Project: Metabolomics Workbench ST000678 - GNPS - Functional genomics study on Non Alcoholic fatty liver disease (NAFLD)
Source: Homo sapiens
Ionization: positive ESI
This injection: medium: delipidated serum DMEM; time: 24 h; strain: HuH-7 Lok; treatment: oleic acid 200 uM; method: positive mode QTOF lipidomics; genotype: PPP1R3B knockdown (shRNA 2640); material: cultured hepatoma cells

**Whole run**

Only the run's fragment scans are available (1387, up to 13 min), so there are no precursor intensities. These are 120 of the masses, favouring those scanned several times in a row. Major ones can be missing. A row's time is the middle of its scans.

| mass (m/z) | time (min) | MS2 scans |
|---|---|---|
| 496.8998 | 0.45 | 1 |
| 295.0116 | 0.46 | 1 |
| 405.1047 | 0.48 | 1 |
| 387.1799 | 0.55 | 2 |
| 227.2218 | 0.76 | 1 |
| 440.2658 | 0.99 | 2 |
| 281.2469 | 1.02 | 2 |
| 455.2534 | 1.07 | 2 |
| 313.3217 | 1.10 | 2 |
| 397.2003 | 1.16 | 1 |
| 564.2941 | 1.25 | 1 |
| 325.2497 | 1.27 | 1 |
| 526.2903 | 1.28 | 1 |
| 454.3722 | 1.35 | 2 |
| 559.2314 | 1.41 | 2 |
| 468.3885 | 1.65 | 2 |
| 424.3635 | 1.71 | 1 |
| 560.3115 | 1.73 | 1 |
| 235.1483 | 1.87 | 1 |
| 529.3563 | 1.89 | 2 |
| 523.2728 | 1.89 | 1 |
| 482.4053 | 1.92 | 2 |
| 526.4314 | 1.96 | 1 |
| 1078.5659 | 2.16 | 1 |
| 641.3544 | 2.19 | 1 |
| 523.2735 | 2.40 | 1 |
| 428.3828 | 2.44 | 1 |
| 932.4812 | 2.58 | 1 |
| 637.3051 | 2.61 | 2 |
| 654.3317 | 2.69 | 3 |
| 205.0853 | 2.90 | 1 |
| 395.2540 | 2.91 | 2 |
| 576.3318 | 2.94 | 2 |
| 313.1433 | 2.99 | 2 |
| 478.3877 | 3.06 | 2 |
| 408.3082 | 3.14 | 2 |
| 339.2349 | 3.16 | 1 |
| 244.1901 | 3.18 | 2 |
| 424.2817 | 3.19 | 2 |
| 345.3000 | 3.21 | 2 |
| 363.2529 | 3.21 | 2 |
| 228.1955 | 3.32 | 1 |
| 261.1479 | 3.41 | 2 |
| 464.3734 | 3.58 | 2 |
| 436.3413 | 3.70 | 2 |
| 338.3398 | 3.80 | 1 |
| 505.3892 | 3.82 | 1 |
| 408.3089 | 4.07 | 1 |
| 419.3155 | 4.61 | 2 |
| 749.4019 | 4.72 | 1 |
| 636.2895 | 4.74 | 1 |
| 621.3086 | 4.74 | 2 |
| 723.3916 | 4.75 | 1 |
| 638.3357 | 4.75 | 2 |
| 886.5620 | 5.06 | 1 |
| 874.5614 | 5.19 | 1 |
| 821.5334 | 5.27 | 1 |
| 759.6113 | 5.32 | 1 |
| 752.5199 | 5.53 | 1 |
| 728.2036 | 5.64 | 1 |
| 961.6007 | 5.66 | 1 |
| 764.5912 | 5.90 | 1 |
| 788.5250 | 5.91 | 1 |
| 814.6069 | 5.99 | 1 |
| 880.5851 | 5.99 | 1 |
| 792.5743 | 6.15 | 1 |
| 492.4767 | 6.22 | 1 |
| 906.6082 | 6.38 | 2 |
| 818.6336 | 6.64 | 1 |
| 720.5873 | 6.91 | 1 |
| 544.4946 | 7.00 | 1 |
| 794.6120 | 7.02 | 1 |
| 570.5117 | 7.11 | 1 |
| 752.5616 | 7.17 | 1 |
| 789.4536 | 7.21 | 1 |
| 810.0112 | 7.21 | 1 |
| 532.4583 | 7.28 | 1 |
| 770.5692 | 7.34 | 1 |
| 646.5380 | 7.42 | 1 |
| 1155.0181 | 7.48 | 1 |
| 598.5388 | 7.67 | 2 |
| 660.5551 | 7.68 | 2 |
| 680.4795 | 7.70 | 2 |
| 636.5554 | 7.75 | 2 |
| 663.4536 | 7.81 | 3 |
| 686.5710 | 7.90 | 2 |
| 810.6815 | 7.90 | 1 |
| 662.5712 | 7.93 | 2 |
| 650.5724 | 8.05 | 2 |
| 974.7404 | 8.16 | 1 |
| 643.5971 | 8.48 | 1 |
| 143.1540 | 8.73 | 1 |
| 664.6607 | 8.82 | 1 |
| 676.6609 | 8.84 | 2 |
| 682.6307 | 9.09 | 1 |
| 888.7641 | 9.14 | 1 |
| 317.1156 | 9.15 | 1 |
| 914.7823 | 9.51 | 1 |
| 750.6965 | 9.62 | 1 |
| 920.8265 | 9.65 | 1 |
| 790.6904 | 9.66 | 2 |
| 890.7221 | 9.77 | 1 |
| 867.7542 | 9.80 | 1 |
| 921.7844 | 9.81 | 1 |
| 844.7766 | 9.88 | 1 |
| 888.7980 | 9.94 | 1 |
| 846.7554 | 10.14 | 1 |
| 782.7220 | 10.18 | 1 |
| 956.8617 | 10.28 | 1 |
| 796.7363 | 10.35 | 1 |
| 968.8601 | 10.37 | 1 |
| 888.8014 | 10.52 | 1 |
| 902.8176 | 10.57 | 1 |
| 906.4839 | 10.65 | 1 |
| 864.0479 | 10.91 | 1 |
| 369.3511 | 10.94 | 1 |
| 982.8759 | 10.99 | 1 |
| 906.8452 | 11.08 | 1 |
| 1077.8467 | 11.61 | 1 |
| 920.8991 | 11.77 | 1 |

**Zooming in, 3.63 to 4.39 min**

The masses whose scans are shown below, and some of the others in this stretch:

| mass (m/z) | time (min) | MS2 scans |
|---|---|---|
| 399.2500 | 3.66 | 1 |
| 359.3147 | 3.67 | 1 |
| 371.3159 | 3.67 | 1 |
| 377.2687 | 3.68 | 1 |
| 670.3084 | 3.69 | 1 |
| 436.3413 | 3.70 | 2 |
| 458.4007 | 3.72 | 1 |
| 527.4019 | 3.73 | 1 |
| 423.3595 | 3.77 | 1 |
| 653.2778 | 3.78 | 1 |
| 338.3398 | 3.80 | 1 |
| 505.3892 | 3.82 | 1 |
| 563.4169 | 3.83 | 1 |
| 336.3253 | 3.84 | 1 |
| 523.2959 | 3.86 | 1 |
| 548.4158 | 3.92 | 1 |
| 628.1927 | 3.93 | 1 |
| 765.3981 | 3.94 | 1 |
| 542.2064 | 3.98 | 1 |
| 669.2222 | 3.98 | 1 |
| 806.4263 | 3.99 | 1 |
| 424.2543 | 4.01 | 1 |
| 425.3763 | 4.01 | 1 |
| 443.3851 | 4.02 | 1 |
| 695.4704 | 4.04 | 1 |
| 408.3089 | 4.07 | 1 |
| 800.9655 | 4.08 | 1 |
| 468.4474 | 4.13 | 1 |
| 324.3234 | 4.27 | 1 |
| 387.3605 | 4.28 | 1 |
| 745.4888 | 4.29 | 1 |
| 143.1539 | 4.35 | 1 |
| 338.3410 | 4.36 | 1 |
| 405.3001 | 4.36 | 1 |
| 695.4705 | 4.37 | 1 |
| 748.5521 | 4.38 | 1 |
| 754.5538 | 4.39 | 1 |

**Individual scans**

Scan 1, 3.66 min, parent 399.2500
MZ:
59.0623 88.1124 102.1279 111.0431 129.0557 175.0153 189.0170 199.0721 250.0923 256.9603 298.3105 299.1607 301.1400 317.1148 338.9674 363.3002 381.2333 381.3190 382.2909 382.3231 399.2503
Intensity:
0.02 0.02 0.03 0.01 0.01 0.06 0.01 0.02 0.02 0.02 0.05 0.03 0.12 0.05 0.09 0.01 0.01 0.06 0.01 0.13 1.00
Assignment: Best ion formula, uncertain: C23H36NaO4+.

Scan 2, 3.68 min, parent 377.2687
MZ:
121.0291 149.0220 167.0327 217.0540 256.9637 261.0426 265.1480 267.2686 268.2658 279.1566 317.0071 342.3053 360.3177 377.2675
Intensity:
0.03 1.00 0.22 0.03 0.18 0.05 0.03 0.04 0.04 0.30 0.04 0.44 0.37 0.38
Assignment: Best ion formula, uncertain: C23H37O4+. Another ion of the same compound would help confirm this.

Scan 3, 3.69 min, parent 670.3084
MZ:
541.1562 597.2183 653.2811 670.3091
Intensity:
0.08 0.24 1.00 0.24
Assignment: Formula candidates: C32H48NO14+ 0.59. Top candidate: [M+NH4]+ of C32H44O14. Under C32H48NO14+: peaks explained: 653.2811 C32H45O14+, 597.2183 C28H37O14+, 541.1562 C24H29O14+. Mass differences fit NH3 to 653.2811.

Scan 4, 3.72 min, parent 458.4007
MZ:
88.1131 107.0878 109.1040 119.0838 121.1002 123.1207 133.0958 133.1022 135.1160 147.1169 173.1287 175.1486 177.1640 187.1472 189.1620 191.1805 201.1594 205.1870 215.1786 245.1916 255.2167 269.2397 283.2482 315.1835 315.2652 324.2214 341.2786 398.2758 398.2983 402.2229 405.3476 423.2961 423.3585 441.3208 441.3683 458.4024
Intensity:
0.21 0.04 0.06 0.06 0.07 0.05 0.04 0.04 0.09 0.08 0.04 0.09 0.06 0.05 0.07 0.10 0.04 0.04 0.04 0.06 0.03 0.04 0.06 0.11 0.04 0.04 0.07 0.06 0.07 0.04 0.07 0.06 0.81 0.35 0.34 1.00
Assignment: Low-mass fragments fit 147.1169 C11H15+, 135.1160 C10H15+, 121.1002 C9H13+.

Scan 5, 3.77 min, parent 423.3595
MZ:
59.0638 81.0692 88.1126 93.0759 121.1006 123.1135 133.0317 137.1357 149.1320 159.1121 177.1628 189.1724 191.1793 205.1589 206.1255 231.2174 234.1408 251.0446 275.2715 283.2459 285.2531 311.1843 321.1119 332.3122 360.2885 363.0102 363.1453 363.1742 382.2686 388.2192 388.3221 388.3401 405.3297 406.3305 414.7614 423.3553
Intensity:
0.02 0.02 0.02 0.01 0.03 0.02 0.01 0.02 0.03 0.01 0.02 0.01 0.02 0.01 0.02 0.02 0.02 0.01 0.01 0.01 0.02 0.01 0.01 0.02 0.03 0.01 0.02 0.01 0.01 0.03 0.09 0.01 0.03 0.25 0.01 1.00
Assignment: Formula candidates: C25H47N2O3+ 0.80. Top candidate: [M+H]+ of C25H46N2O3. Under C25H47N2O3+: fragments: 406.3305 C25H44NO3+, 388.3221 C25H42NO2+, 360.2885 C23H38NO2+, 285.2531 C16H33N2O2+, 275.2715 C20H35+, 205.1589 C14H21O+, 191.1793 C14H23+, 177.1628 C13H21+, 159.1121 C7H15N2O2+, 149.1320 C11H17+, 121.1006 C9H13+, 88.1126 C5H14N+, 81.0692 C6H9+. Mass differences fit H2O + NH3 to 388.3221.

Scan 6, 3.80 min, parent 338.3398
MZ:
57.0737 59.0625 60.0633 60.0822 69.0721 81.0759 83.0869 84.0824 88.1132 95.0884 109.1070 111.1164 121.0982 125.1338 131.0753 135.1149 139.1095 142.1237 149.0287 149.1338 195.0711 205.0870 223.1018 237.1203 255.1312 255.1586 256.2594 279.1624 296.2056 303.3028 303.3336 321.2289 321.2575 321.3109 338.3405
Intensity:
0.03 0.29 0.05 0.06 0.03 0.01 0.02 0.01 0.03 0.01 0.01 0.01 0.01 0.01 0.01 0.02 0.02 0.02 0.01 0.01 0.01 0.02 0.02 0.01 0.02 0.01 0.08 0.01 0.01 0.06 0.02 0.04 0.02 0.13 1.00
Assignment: Ion formula C22H44NO+; adduct and structure open. This scan alone may not settle the call.

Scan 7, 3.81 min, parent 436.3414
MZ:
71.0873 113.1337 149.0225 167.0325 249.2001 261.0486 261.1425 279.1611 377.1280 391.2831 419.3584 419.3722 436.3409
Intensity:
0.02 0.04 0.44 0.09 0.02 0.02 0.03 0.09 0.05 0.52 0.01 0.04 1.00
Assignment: Best ion formula, uncertain: C26H46NO4+. The call may need more than this one scan.
Annotated peaks:
- m/z 436.3409 C26H46NO4+ precursor
- m/z 391.2831 C24H39O4+
- m/z 149.0225 C8H5O3+

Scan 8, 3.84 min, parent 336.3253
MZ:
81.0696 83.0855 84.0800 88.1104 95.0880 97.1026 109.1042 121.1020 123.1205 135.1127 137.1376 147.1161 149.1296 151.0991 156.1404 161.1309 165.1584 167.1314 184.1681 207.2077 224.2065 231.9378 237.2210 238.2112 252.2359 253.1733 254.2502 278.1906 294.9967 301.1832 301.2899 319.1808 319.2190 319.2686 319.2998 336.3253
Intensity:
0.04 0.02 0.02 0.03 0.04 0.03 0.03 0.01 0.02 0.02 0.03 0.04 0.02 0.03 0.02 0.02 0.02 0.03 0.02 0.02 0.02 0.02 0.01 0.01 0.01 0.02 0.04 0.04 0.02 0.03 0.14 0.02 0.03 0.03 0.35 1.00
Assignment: Best ion formula, uncertain: C22H42NO+.
Annotated peaks:
- m/z 336.3253 C22H42NO+ precursor
- m/z 319.2998 C22H39O+
- m/z 301.2899 C22H37+
- m/z 147.1161 C11H15+
- m/z 121.1020 C9H13+
- m/z 84.0800 C5H10N+
- m/z 83.0855 C6H11+
- m/z 81.0696 C6H9+

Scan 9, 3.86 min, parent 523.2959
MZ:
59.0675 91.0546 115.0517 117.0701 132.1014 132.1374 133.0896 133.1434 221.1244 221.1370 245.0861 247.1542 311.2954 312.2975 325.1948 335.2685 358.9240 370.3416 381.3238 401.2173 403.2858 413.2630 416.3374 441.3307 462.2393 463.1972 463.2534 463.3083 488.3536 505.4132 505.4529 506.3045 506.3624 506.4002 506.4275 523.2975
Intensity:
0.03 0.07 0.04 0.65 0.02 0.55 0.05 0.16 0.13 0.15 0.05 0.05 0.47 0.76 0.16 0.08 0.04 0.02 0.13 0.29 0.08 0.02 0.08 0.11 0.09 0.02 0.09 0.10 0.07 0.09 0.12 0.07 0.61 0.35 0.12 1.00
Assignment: Low-mass fragments fit 132.1374 C7H18NO+, 117.0701 C9H9+, 91.0546 C7H7+.

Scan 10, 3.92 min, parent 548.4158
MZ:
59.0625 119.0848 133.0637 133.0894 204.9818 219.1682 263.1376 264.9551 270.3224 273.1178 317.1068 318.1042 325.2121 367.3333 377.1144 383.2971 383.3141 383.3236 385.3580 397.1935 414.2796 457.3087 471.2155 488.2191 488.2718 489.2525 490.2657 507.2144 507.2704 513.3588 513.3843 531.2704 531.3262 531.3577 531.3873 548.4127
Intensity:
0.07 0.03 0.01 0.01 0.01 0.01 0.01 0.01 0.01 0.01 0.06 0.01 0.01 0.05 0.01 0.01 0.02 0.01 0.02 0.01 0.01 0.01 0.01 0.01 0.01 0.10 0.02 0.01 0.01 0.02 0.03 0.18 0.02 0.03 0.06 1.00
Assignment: Mass differences fit NH3 to 531.3873. Low-mass fragments fit 119.0848 C9H11+.

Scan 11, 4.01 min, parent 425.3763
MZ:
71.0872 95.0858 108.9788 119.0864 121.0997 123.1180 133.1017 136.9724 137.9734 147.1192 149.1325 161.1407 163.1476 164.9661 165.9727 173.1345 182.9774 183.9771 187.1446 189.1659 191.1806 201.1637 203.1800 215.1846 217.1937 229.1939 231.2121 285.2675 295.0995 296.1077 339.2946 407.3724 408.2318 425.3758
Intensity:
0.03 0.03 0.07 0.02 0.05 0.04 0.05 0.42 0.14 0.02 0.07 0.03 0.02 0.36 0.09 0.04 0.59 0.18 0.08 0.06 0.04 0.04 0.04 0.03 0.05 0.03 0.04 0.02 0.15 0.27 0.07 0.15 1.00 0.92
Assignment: Best ion formula, uncertain: C30H49O+. This scan alone may not settle the call. Some main peaks are unassigned, so the spectrum may be mixed.

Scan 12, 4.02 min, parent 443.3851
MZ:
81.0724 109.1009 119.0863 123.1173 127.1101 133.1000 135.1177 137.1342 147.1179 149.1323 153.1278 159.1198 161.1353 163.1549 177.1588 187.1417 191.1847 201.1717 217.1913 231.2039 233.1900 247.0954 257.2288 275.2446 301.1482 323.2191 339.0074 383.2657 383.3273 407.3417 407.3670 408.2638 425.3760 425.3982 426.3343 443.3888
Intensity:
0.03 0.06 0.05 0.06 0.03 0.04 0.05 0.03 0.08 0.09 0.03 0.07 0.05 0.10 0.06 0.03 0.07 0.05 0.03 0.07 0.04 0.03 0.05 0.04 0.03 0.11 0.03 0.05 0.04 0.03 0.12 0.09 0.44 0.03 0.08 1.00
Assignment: Ion formula C30H51O2+; adduct and structure open. This scan alone may not settle the call.

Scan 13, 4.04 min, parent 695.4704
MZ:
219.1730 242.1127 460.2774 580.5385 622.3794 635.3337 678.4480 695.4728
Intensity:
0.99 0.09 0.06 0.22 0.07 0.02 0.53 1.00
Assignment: Best ion formula, uncertain: C40H63N4O6+.
Annotated peaks:
- m/z 695.4728 C40H63N4O6+ precursor
- m/z 678.4480 C40H60N3O6+
- m/z 460.2774 C25H38N3O5+
- m/z 242.1127 C10H16N3O4+

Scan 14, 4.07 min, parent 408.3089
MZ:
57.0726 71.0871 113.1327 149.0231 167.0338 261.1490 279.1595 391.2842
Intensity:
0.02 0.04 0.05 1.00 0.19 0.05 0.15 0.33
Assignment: Likely formula C24H38O4 ([M+NH4]+, ion C24H42NO4+). Class: Benzene and substituted derivatives.
Annotated peaks:
- m/z 391.2842 C24H39O4+
- m/z 279.1595 C16H23O4+
- m/z 167.0338 C8H7O4+
- m/z 149.0231 C8H5O3+
- m/z 113.1327 C8H17+

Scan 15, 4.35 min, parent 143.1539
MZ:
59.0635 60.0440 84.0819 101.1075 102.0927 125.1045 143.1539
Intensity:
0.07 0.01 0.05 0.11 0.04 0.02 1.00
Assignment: Likely formula C8H18N2 ([M+H]+, ion C8H19N2+).

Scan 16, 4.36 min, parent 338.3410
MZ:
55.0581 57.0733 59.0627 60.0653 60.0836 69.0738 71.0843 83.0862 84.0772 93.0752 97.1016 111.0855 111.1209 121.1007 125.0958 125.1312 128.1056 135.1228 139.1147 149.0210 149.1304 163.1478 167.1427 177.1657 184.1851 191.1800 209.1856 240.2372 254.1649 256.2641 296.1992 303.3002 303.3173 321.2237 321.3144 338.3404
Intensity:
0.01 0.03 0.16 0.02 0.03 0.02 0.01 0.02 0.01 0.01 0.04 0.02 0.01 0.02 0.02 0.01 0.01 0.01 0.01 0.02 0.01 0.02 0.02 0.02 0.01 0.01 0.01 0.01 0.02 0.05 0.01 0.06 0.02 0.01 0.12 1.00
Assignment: Ion formula C22H44NO+; adduct and structure open.

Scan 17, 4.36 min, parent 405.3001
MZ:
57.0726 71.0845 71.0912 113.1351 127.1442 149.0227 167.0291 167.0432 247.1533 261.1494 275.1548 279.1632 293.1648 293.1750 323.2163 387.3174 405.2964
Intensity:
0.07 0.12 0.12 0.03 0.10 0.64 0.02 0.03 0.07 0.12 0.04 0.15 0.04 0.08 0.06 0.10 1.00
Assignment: Formula candidates: C25H41O4+ 0.43. Low-mass fragments fit 71.0845 C5H11+.

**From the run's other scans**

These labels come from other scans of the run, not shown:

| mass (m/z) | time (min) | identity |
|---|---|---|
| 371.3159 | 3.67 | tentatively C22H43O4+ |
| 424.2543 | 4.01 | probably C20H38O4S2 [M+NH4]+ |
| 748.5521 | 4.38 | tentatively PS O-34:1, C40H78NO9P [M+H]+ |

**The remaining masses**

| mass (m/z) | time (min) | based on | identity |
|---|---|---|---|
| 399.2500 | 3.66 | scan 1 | tentatively C23H36NaO4+ |
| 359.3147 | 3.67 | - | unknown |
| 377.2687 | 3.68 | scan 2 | tentatively C23H37O4+ |
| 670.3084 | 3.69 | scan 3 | unknown |
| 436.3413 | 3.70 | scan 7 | tentatively C26H46NO4+ |
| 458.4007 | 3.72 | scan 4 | unknown |
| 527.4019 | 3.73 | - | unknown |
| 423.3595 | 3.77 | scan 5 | unknown |
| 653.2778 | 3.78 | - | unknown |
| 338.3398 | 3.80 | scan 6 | probably C22H44NO+ |
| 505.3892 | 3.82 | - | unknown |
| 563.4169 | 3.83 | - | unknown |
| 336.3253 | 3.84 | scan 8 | tentatively C22H42NO+ |
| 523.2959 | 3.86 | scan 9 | unknown |
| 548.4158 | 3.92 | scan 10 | unknown |
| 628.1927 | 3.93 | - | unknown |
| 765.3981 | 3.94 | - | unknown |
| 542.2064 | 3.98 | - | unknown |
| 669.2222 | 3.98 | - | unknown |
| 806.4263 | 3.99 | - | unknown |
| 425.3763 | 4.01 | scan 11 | tentatively C30H49O+ (the spectrum may be mixed) |
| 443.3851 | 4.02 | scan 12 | probably C30H51O2+ |
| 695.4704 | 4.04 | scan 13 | tentatively C40H63N4O6+ |
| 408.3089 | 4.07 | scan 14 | probably C24H38O4 [M+NH4]+ |
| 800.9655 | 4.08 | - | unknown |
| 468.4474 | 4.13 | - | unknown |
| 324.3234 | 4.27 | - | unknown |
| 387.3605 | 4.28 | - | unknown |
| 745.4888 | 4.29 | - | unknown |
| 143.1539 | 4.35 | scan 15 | probably C8H18N2 [M+H]+ |
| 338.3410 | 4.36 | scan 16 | probably C22H44NO+ |
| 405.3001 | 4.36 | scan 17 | unknown |
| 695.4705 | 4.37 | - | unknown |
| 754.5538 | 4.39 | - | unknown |